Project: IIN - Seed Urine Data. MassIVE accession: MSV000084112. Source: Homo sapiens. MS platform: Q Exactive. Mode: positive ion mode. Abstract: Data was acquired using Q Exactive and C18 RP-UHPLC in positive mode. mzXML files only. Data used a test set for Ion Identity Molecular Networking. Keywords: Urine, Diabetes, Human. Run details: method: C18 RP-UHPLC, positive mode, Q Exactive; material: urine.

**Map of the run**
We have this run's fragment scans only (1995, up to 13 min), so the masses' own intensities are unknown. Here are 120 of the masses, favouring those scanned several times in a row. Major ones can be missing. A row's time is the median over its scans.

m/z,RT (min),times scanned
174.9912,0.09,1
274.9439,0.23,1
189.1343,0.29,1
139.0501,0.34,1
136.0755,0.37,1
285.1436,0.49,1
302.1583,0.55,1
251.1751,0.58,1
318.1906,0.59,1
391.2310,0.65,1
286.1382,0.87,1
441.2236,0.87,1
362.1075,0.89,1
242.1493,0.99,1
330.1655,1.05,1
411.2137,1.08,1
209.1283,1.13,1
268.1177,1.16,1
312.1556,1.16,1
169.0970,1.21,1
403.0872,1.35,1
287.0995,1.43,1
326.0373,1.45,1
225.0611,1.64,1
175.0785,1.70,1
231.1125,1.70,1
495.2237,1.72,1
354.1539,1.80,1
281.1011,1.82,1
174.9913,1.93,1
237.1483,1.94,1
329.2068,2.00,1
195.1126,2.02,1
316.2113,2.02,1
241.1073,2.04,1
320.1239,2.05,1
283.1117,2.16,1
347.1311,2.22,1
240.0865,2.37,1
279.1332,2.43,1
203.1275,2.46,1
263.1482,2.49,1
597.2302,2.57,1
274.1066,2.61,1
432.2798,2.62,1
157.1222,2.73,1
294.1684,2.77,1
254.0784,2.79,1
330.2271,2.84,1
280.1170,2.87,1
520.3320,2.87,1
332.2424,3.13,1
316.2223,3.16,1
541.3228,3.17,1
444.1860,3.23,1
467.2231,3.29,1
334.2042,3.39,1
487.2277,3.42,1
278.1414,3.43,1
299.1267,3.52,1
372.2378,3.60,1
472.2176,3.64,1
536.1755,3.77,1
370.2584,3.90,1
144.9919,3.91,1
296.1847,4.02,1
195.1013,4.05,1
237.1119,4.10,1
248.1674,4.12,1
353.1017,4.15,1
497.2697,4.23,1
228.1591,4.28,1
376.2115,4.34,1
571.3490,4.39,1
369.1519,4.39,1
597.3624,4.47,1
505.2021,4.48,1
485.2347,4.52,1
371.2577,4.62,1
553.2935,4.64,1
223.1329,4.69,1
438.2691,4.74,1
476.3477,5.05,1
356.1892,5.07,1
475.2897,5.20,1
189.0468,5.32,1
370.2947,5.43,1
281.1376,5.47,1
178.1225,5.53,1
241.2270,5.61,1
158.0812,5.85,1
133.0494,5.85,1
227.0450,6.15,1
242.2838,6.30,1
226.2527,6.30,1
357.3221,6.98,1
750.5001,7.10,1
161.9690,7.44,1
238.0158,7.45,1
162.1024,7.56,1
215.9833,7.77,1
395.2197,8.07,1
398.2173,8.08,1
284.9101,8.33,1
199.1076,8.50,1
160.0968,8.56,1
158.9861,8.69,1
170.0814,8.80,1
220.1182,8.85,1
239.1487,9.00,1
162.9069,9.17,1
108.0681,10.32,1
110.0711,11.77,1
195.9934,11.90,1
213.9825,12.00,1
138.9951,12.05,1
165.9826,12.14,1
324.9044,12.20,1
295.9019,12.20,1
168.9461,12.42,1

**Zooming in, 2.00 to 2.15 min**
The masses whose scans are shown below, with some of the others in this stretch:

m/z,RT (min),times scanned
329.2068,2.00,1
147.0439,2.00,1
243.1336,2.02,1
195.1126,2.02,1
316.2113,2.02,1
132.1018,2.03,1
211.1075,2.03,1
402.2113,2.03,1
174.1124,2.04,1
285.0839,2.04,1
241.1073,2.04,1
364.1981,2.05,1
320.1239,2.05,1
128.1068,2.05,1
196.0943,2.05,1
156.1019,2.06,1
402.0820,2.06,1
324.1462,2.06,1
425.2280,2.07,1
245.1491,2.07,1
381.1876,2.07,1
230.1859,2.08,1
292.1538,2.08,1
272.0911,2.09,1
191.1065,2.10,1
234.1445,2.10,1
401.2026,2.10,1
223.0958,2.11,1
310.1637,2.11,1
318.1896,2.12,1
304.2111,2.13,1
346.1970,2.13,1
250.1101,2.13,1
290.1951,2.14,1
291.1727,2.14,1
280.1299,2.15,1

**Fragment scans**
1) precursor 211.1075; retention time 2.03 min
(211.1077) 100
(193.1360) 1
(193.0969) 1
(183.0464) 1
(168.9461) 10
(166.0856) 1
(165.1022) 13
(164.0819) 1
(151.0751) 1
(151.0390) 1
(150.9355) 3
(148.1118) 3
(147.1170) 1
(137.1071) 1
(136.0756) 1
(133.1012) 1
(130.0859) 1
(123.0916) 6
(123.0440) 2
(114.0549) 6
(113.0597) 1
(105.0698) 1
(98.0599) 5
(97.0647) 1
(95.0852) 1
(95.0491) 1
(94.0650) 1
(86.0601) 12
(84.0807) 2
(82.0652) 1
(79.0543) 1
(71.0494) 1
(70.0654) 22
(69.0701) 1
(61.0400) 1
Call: Composition C10H15N2O3+; not identified further.
Peak assignments: 69.0701 C5H9+ | 70.0654 C4H8N+ | 82.0652 C5H8N+ | 84.0807 C5H10N+ | 86.0601 C4H8NO+ | 94.0650 C6H8N+ | 95.0491 C6H7O+ | 98.0599 C5H8NO+ | 113.0597 C6H9O2+ (C4H6N2O lost) | 114.0549 C5H8NO2+ (C5H7NO lost) | 123.0440 C7H7O2+ (C3H8N2O lost) | 123.0916 C7H11N2+ (C3H4O3 lost) | 130.0859 C6H12NO2+ (C4H3NO lost) | 137.1071 C8H13N2+ (C2H2O3 lost) | 151.0390 C8H7O3+ (C2H8N2 lost) | 165.1022 C9H13N2O+ (CH2O2 lost) | 211.1077 precursor

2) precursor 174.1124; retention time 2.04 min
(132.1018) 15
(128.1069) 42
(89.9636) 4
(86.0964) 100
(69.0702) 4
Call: Composition C8H16NO3+; not identified further.
Peak assignments: 86.0964 C5H12N+ (C3H4O3 lost) | 128.1069 C7H14NO+ (CH2O2 lost) | 132.1018 C6H14NO2+ (C2H2O lost)

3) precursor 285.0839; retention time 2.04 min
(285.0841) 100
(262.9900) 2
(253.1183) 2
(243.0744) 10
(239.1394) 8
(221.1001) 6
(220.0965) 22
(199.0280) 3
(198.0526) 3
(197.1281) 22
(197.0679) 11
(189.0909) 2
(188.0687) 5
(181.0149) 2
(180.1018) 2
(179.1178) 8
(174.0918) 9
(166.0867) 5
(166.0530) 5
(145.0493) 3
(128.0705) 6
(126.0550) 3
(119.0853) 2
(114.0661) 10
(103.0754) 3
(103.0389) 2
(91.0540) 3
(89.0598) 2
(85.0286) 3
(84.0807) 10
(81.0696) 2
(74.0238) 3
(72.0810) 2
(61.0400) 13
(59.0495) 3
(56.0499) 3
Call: Reads as metal adduct ion.

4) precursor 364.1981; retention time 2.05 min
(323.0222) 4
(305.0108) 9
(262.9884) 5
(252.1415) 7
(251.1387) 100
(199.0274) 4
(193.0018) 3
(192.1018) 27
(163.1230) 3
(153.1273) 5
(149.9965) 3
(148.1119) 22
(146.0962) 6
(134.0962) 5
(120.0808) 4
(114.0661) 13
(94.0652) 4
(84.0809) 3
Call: Best ion formula, uncertain: C16H30NO8+. This scan alone may not settle the call.

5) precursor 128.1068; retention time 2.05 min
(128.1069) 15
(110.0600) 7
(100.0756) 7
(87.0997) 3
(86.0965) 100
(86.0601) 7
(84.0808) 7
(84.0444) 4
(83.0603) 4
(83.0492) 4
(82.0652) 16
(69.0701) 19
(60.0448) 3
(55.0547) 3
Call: Composition C7H14NO+; not identified further.
Peak assignments: 69.0701 C5H9+ (C2H5NO lost) | 82.0652 C5H8N+ (C2H6O lost) | 84.0444 C4H6NO+ (C3H8 lost) | 84.0808 C5H10N+ (C2H4O lost) | 86.0601 C4H8NO+ (C3H6 lost) | 86.0965 C5H12N+ (C2H2O lost) | 100.0756 C5H10NO+ (C2H4 lost) | 128.1069 precursor

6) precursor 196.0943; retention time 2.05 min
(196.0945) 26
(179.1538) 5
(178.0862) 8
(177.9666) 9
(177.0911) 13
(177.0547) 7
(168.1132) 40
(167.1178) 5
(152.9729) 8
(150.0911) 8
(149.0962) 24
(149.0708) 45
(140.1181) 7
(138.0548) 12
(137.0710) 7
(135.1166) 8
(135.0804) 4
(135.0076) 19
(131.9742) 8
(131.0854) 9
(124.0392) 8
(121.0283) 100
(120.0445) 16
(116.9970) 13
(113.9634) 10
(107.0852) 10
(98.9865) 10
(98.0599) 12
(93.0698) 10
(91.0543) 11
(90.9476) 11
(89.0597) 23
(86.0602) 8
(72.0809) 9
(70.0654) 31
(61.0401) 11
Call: Composition C8H15NNaO3+; not identified further. Another ion of the same compound would help confirm this.

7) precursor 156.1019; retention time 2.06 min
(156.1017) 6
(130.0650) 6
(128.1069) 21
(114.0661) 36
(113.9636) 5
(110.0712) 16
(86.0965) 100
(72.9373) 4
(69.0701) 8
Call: Composition C8H14NO2+; not identified further.
Peak assignments: 69.0701 C5H9+ (C3H5NO2 lost) | 86.0965 C5H12N+ (C3H2O2 lost) | 128.1069 C7H14NO+ (CO lost) | 156.1017 precursor
Chance of each structure: N-Acetyl-allo-isoleucine, CCC(C)C(NC(C)=O)C(=O)O as [M+H-H2O]+: 0.12 | 4-butyl-2-methyl-4H-1,3-oxazol-5-one, CCCCC1N=C(C)OC1=O as [M+H]+: 0.07 | N-acetyl-l-leucine, CC(=O)NC(CC(C)C)C(=O)O as [M+H-H2O]+: 0.06 | 4-[(2S)-butan-2-yl]-2-methyl-4H-1,3-oxazol-5-one, CCC(C)C1N=C(C)OC1=O as [M+H]+: 0.05 | 2-methyl-4-(2-methylpropyl)-4H-1,3-oxazol-5-one, CC1=NC(CC(C)C)C(=O)O1 as [M+H]+: 0.04 | none of these: 0.66

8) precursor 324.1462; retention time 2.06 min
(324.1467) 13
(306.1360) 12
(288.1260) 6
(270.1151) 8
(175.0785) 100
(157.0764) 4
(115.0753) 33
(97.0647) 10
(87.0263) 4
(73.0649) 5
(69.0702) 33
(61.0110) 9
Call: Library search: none. Formula candidates: C13H26NO6S+ 0.26. Precursor loses H2O to 306.1360. Fragments with one fitting formula: 115.0753 C6H11O2+, 97.0647 C6H9O+, 69.0702 C5H9+.

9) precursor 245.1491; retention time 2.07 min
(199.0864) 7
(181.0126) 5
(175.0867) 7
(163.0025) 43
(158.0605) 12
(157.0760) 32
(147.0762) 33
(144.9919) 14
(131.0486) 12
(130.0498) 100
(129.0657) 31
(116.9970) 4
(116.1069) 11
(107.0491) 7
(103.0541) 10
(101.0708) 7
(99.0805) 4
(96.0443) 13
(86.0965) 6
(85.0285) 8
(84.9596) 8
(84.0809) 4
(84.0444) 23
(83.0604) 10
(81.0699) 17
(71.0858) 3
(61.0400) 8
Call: Tentatively isocaproylglutamine, CC(C)CCC(=O)NC(CCC(N)=O)C(=O)O (C11H20N2O4, [M+H]+).
Peak assignments: 81.0699 C6H9+ | 83.0604 C4H7N2+ | 84.0444 C4H6NO+ | 84.0809 C5H10N+ | 85.0285 C4H5O2+ | 86.0965 C5H12N+ | 96.0443 C5H6NO+ | 101.0708 C4H9N2O+ | 103.0541 C8H7+ | 107.0491 C7H7O+ | 116.1069 C6H14NO+ | 129.0657 C5H9N2O2+ | 130.0498 C5H8NO3+ | 131.0486 C9H7O+ | 147.0762 C5H11N2O3+ (C6H10O lost) | 157.0760 C10H9N2+ | 175.0867 C10H11N2O+
Chance of each structure for C11H20N2O4 [M+H]+: isocaproylglutamine, CC(C)CCC(=O)NC(CCC(N)=O)C(=O)O: 0.61 | hexanoylglutamine, CCCCCC(=O)NC(CCC(N)=O)C(=O)O: 0.17 | none of these: 0.22

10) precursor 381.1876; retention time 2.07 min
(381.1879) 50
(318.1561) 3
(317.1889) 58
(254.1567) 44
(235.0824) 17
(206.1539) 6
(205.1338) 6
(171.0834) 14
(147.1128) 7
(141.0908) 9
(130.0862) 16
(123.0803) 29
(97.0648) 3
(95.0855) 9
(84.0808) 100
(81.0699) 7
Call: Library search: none. Formula candidates: C16H33N2O4S2+ 0.44. Fragments with one fitting formula: 147.1128 C6H15N2O2+, 141.0908 C8H13O2+, 130.0862 C6H12NO2+, 123.0803 C8H11O+, 95.0855 C7H11+, 84.0808 C5H10N+, 81.0699 C6H9+. Commonly read as 84.0808 (lysine or pipecolate immonium), though other structures fit.

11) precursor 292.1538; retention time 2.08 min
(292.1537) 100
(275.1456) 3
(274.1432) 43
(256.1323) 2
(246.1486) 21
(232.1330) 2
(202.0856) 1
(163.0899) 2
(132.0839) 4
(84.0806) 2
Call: C16H22NO4+; most likely C16H21NO4 as [M+H]+. No structure assigned.
Peak assignments: 84.0806 C5H10N+ | 232.1330 C14H18NO2+ (C2H4O2 lost) | 246.1486 C15H20NO2+ (CH2O2 lost) | 256.1323 C16H18NO2+ (2 H2O lost) | 274.1432 C16H20NO3+ (H2O lost) | 292.1537 precursor
Chance of each structure for C16H21NO4 [M+H]+: O=C1CC2CC3C(=O)C4(O)N5CCCC13C4(C2)C(O)CC5: 0.21 | O=C1C=C2C(O)(CCCN3CCC4=CCC(O)CC423)CO1: 0.04 | none of these: 0.75

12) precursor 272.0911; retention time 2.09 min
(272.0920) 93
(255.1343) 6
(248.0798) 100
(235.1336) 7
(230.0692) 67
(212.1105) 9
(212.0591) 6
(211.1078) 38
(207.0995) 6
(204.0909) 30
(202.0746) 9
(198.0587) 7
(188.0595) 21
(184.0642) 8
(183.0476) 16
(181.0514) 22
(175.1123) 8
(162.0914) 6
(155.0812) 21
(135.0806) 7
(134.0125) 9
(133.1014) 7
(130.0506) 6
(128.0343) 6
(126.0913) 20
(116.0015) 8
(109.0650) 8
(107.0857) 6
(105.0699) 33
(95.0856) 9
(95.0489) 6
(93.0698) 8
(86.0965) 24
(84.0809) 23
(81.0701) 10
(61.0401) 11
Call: Best ion formula, uncertain: C10H19NNaO4S+. Another ion of the same compound would help confirm this. Much of the strong signal is not assigned to this ion.

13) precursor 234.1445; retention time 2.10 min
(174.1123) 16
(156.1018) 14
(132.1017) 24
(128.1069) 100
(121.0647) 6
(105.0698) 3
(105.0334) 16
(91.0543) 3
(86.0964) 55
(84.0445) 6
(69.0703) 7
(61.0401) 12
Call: Best ion formula, uncertain: C9H20N3O4+.
Peak assignments: 69.0703 C5H9+ | 84.0445 C4H6NO+ | 86.0964 C5H12N+ | 105.0334 C7H5O+ | 121.0647 C8H9O+ | 128.1069 C7H14NO+ | 132.1017 C6H14NO2+ | 156.1018 C8H14NO2+ (CH6N2O2 lost) | 174.1123 C8H16NO3+ (CH4N2O lost)

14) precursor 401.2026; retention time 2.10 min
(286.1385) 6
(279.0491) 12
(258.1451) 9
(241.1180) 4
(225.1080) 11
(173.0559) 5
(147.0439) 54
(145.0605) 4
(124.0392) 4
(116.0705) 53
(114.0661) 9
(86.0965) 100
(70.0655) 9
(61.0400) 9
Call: C17H29N4O7+; most likely C17H28N4O7 as [M+H]+. No structure assigned.
Peak assignments: 70.0655 C4H8N+ | 86.0965 C5H12N+ | 114.0661 C4H8N3O+ | 116.0705 C5H10NO2+ | 124.0392 C6H6NO2+ | 145.0605 C5H9N2O3+ | 147.0439 C9H7O2+ | 173.0559 C6H9N2O4+ | 225.1080 C7H17N2O6+ | 241.1180 C11H17N2O4+ | 258.1451 C11H20N3O4+ | 286.1385 C12H20N3O5+

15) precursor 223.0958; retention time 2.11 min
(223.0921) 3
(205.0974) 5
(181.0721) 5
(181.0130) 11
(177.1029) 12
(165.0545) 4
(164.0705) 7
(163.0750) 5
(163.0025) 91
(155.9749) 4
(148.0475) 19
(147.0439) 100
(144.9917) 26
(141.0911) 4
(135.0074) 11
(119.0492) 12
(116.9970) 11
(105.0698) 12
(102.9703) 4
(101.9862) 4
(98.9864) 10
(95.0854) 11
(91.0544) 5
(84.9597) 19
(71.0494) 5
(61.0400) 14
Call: Best ion formula, uncertain: C12H15O4+. This scan alone may not settle the call. Much of the strong signal is not assigned to this ion.

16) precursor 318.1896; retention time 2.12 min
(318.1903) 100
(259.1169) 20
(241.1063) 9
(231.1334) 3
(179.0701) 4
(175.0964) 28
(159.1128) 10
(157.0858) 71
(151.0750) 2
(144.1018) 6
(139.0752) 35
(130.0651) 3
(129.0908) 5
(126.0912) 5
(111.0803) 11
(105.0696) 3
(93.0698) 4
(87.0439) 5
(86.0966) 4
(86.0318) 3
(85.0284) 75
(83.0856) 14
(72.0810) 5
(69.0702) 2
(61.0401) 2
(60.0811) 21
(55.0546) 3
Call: A weak lead: CAR 8:1;O2, C15H27NO6, [M+H]+.
Peak assignments: 60.0811 C3H10N+ | 72.0810 C4H10N+ | 83.0856 C6H11+ | 85.0284 C4H5O2+ | 86.0966 C5H12N+ | 87.0439 C4H7O2+ | 93.0698 C7H9+ | 105.0696 C8H9+ | 111.0803 C7H11O+ | 126.0912 C7H12NO+ | 129.0908 C7H13O2+ | 130.0651 C9H8N+ | 139.0752 C8H11O2+ | 144.1018 C7H14NO2+ | 157.0858 C8H13O3+ | 175.0964 C8H15O4+ | 241.1063 C12H17O5+ | 259.1169 C12H19O6+ (C3H9N lost) | 318.1903 precursor

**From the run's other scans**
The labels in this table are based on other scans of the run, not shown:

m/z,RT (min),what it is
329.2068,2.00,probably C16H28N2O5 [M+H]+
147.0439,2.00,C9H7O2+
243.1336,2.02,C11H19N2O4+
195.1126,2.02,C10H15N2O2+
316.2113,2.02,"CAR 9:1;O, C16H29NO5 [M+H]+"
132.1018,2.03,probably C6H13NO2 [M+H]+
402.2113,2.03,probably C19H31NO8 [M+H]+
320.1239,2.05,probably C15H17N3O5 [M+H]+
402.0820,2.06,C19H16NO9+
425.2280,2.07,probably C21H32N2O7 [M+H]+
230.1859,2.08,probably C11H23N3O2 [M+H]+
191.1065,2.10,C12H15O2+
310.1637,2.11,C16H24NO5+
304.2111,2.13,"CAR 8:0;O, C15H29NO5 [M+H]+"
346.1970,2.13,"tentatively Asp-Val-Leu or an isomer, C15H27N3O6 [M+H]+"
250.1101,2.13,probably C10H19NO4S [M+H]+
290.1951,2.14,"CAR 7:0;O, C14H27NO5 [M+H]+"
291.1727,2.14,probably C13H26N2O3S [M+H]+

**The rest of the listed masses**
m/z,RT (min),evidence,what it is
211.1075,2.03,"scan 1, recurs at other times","C10H15N2O3+ (perhaps background, or a peak's tail)"
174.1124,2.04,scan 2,C8H16NO3+
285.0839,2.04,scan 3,probably a metal adduct ion
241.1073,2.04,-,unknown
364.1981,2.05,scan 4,tentatively C16H30NO8+
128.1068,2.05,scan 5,C7H14NO+
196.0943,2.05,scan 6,probably C8H15NNaO3+
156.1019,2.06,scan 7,C8H14NO2+
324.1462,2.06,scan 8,unknown
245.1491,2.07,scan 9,"tentatively isocaproylglutamine, C11H20N2O4 [M+H]+"
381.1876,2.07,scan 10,unknown
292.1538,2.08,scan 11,probably C16H21NO4 [M+H]+
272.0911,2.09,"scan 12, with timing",probably [M+Na]+ of the molecule that gives 250.1101 (C10H19NO4S)
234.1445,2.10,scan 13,tentatively C9H20N3O4+
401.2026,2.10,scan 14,probably C17H28N4O7 [M+H]+
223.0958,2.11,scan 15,tentatively C12H15O4+ (the spectrum may be mixed)
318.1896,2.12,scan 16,"tentatively CAR 8:1;O2, C15H27NO6 [M+H]+"
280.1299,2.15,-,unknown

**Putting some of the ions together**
- At 2.13 min, 2 masses probably come from one molecule, C10H19NO4S: 250.1101 [M+H]+ and 272.0911 [M+Na]+.